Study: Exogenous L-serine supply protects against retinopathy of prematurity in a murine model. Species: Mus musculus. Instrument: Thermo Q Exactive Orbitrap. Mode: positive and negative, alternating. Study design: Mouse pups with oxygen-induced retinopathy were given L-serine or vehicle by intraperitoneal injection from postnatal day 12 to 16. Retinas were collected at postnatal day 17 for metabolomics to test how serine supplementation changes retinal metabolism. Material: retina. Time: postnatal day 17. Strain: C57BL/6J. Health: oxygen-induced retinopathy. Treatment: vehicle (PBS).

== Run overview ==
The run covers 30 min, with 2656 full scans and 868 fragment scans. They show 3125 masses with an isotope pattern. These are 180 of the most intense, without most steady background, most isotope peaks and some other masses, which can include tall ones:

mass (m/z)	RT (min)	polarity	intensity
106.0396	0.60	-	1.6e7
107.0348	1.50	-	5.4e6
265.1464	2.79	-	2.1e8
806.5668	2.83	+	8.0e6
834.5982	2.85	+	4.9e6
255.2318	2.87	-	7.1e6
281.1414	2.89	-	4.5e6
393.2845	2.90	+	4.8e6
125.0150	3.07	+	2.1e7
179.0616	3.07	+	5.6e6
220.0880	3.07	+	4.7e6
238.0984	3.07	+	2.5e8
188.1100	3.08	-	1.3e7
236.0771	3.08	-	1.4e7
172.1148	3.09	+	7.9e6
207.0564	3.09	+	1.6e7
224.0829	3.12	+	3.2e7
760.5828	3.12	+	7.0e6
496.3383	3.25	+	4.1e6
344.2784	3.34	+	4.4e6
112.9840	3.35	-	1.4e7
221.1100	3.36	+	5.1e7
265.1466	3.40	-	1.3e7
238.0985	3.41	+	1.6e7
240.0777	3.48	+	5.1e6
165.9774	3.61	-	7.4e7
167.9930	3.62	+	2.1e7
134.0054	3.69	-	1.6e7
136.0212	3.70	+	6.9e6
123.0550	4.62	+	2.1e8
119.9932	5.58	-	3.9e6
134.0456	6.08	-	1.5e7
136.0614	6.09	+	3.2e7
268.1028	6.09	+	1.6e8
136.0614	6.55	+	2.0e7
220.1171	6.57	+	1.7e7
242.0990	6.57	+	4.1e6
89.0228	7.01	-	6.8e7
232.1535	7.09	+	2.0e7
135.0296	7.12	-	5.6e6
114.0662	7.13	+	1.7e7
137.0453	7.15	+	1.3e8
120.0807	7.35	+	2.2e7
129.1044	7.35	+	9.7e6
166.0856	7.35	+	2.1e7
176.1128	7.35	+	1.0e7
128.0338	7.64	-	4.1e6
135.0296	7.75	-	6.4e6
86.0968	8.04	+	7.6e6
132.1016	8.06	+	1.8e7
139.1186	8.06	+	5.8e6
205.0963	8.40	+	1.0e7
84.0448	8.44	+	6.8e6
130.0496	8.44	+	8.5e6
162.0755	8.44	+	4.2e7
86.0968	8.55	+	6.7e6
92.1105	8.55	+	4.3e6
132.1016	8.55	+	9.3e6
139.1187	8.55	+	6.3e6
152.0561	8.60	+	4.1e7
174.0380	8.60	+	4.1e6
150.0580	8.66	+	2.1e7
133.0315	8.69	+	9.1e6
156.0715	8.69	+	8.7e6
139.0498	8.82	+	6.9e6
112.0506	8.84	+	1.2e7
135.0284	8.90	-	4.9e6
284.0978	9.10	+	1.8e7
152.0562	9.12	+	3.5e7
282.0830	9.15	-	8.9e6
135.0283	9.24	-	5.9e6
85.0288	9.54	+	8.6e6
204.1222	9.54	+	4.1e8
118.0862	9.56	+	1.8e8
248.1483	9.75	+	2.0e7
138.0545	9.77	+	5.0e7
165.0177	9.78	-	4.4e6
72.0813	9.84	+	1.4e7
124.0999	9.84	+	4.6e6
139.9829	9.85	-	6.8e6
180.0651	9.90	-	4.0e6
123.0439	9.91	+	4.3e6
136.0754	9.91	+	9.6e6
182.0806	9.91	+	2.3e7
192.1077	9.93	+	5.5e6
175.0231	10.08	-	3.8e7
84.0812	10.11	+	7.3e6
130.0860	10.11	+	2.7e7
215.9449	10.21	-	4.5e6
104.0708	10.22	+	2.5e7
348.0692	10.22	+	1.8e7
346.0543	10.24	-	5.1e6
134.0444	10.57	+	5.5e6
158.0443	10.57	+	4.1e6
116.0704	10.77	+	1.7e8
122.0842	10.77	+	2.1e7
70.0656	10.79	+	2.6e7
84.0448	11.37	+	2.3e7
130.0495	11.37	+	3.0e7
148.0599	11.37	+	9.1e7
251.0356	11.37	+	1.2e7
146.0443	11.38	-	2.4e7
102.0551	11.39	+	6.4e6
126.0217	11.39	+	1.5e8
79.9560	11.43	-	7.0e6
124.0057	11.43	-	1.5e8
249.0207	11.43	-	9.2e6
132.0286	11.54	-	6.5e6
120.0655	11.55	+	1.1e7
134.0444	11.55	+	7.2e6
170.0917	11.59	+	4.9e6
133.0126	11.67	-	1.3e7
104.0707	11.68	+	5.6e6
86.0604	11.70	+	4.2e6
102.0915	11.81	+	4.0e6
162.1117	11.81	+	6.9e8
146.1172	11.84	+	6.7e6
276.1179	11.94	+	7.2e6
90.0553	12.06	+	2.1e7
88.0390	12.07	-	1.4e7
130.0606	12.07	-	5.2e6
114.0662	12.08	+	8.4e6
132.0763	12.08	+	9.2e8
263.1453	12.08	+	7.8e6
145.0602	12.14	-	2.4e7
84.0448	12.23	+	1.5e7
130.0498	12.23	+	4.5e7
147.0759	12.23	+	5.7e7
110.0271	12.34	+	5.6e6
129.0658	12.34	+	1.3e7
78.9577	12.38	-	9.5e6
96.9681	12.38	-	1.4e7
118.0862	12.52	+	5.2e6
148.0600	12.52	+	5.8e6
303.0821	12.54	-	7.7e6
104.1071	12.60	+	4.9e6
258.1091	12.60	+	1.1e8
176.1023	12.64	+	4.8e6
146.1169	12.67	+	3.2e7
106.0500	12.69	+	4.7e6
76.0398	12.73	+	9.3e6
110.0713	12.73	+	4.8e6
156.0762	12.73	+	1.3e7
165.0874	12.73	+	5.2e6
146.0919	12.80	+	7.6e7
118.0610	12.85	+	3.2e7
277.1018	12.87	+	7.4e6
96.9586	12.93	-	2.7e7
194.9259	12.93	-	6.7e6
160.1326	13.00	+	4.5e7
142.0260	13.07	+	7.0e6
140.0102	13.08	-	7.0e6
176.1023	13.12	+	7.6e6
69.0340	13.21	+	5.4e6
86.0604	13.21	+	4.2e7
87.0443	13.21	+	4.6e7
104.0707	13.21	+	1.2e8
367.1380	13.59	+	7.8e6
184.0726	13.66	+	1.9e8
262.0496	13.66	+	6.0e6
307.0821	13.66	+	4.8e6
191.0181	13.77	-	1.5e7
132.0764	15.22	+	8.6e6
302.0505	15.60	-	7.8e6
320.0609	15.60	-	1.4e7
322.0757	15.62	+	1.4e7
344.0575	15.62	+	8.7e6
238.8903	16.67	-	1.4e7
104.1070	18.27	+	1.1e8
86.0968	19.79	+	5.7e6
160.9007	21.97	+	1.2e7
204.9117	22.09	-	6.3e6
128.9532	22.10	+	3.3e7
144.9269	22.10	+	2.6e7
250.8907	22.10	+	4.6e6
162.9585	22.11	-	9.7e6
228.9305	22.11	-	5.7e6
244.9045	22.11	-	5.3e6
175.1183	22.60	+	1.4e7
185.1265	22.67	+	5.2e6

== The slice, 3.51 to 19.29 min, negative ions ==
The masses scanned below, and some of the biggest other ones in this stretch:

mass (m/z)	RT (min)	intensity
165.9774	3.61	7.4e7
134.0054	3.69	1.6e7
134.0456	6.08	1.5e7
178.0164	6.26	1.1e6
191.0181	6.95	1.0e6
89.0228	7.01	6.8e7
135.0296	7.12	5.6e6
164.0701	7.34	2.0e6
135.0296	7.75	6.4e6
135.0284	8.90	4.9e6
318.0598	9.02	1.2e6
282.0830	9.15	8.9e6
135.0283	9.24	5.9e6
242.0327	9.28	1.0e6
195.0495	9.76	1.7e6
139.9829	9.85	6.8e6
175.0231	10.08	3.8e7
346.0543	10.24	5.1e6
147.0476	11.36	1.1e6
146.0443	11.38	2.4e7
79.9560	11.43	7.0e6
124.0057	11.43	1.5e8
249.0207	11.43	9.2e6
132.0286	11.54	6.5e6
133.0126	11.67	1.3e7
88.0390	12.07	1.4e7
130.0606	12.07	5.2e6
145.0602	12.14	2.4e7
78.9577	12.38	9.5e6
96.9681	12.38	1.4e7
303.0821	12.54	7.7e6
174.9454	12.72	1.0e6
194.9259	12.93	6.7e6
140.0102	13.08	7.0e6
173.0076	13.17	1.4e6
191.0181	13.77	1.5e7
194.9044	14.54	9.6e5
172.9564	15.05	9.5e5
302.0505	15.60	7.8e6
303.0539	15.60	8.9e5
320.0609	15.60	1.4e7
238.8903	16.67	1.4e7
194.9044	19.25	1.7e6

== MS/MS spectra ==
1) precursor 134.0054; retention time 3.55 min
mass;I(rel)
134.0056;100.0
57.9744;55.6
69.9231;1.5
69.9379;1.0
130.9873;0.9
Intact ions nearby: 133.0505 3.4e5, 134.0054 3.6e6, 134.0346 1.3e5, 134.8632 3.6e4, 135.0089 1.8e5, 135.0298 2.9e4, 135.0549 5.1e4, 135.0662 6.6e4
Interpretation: Reads as inorganic or metal-containing ion. Confidence 0.65.

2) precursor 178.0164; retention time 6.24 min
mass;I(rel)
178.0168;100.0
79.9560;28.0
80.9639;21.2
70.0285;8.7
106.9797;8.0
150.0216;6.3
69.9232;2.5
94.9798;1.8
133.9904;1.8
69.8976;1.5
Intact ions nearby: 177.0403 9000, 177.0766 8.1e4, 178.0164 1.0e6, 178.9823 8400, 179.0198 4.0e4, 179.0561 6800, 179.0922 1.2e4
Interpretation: Likely formula C5H9NO4S ([M-H]-, ion C5H8NO4S-).

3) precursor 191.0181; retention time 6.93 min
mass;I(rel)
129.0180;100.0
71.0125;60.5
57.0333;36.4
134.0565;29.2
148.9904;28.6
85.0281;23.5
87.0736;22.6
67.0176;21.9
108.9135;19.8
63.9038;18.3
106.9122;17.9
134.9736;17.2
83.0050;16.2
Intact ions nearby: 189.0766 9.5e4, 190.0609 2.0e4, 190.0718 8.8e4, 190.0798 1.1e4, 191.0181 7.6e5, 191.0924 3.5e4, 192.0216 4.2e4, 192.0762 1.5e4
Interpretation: Composition C6H7O7-; not identified further. A better scan would help confirm this.

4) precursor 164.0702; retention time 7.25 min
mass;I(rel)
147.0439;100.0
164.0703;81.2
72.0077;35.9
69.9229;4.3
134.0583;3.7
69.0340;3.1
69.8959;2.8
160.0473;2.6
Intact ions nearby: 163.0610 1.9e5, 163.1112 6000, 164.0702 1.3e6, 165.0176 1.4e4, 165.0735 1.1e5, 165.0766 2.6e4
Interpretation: Composition C9H10NO2-; not identified further. A better scan would help confirm this.

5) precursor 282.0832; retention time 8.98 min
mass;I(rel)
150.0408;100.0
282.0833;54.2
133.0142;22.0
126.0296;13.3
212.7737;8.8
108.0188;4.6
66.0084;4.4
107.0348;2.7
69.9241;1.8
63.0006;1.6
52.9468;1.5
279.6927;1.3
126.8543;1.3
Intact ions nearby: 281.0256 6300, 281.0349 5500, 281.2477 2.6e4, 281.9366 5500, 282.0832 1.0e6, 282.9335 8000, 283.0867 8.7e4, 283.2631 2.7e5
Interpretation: Tentative composition C10H12N5O5-. The call may need more than this one scan. Confidence 0.81.
Assigned peaks: 282.0833: C10H12N5O5- precursor | 150.0408: C4H8NO5- | 133.0142: C4H5O5-
Ranked candidates for C10H13N5O5 [M-H]-: Guanosine, Nc1nc2c(ncn2C2OC(CO)C(O)C2O)c(=O)[nH]1, p=0.23 | Nc1nc2c(ncn2C2(O)COC(CO)C2O)c(=O)[nH]1, p=0.04 | O=c1[nH]c(NC2OC(CO)C(O)C2O)nc2nc[nH]c12, p=0.03 | not listed, p=0.70

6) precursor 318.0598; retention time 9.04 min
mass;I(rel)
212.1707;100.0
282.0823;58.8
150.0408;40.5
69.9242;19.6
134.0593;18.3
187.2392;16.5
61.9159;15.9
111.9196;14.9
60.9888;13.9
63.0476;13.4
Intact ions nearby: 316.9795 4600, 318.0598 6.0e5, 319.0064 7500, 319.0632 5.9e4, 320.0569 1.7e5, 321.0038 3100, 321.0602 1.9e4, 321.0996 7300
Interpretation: Tentative composition C10H13ClN5O5-. Some main peaks are unassigned, so the spectrum may be mixed.

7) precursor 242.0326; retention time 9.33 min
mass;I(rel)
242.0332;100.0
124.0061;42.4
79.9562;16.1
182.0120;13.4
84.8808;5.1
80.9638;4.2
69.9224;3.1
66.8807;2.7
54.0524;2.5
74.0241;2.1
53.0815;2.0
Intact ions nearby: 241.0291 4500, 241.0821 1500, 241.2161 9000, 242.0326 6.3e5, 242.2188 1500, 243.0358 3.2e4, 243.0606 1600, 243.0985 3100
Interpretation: Tentative composition C6H12NO7S-.

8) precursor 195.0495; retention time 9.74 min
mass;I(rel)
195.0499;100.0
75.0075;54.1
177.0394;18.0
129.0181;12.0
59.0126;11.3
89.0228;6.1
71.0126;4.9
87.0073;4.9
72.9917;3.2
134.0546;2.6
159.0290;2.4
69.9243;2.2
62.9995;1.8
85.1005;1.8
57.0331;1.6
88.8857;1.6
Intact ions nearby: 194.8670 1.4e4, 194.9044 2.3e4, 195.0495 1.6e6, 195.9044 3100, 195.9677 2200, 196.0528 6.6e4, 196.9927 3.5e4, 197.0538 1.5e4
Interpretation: Tentative composition C6H11O7-. The call may need more than this one scan.

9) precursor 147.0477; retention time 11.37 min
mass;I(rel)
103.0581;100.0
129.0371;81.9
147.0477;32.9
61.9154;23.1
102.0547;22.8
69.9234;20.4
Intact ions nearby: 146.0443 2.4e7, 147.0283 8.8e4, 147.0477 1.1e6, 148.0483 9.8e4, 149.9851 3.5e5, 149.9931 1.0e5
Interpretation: Likely formula C6H12O2S ([M-H]-, ion C6H11O2S-). A better scan would help confirm this. Confidence 0.91.
Assigned peaks: 147.0477: C6H11O2S- precursor | 129.0371: C6H9OS- (loss of H2O) | 103.0581: C5H11S- (loss of CO2)
Ranked candidates for C6H12O2S [M-H]-: 6-sulfanylhexanoic acid, O=C(O)CCCCCS, p=0.34 | 3-methyl-5-sulfanylpentanoic acid, CC(CCS)CC(=O)O, p=0.13 | 2-methyl-5-sulfanylpentanoic acid, CC(CCCS)C(=O)O, p=0.04 | not listed, p=0.49

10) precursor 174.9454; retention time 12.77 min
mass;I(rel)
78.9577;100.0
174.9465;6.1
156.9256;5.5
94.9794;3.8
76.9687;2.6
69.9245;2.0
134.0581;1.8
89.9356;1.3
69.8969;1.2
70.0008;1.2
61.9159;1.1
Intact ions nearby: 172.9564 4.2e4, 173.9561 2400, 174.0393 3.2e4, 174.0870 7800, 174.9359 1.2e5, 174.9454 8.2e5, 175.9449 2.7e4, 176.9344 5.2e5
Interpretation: Reads as inorganic or metal-containing ion. Confidence 0.80.

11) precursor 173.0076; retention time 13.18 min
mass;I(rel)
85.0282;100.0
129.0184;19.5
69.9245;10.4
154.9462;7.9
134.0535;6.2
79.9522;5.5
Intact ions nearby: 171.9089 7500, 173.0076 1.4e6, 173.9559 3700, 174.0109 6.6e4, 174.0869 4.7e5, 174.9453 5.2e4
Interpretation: Composition C6H5O6-; not identified further. A better scan would help confirm this.

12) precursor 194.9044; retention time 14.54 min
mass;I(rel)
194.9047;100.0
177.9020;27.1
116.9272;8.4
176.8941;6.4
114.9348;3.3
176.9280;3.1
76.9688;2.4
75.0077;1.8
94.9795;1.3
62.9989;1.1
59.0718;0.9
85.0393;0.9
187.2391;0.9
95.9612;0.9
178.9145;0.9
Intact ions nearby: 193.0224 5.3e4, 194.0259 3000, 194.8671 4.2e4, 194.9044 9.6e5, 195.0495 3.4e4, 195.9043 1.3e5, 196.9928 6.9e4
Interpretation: Reads as inorganic or metal-containing ion. Confidence 0.80.

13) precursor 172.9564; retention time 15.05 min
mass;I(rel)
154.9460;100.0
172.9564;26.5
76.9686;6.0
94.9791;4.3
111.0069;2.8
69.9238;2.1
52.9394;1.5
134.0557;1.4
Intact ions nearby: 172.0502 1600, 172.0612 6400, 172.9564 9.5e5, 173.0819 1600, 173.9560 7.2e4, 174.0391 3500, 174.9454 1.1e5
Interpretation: Reads as inorganic or metal-containing ion. Confidence 0.80.

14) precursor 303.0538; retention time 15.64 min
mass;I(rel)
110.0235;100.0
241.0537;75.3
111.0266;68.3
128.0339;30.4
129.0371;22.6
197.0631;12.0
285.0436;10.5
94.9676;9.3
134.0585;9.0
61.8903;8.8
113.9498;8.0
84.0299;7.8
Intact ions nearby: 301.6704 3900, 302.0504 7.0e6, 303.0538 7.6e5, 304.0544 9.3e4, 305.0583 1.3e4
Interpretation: Composition C11H12NO9-; not identified further. What was isolated is the M+1 isotope of that ion.

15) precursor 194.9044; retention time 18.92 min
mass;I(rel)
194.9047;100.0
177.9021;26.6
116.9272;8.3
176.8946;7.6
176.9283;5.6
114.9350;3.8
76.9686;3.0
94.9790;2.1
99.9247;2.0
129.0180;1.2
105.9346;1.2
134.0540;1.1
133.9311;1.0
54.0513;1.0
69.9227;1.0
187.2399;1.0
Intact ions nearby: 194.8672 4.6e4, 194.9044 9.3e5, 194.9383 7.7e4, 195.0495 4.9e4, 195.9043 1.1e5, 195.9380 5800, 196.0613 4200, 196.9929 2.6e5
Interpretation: Reads as inorganic or metal-containing ion. Confidence 0.80.

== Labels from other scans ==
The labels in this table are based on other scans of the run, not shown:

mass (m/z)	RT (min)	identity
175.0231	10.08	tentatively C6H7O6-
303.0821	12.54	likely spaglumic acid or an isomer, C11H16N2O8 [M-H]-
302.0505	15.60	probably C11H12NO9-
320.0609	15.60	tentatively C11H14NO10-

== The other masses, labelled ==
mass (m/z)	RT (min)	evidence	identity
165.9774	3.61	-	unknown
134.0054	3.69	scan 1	probably an inorganic or metal-containing ion
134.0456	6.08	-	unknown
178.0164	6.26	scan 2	probably C5H9NO4S [M-H]-
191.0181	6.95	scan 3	probably C6H7O7-
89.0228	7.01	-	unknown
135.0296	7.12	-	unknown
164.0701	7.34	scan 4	probably C9H10NO2-
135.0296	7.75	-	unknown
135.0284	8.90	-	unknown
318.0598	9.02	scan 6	tentatively C10H13ClN5O5- (the spectrum may be mixed)
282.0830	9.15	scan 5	tentatively C10H12N5O5-
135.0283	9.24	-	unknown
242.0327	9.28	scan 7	tentatively C6H12NO7S-
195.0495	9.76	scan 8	tentatively C6H11O7-
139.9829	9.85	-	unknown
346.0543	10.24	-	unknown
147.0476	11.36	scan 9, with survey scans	probably an isotope peak of 146.0443, and not the ion that its scan alone suggests
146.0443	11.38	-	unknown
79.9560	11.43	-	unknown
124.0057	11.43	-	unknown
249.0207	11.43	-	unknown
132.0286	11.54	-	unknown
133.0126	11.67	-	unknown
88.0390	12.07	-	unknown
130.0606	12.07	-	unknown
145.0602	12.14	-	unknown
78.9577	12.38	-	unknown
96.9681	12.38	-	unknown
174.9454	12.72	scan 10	probably an inorganic or metal-containing ion
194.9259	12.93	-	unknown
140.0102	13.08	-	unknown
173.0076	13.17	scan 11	probably C6H5O6-
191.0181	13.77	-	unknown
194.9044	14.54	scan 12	probably an inorganic or metal-containing ion
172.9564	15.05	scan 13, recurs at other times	probably an inorganic or metal-containing ion (perhaps background, or a peak's tail)
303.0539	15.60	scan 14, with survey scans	probably an isotope peak of 302.0505
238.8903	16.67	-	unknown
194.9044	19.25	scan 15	probably an inorganic or metal-containing ion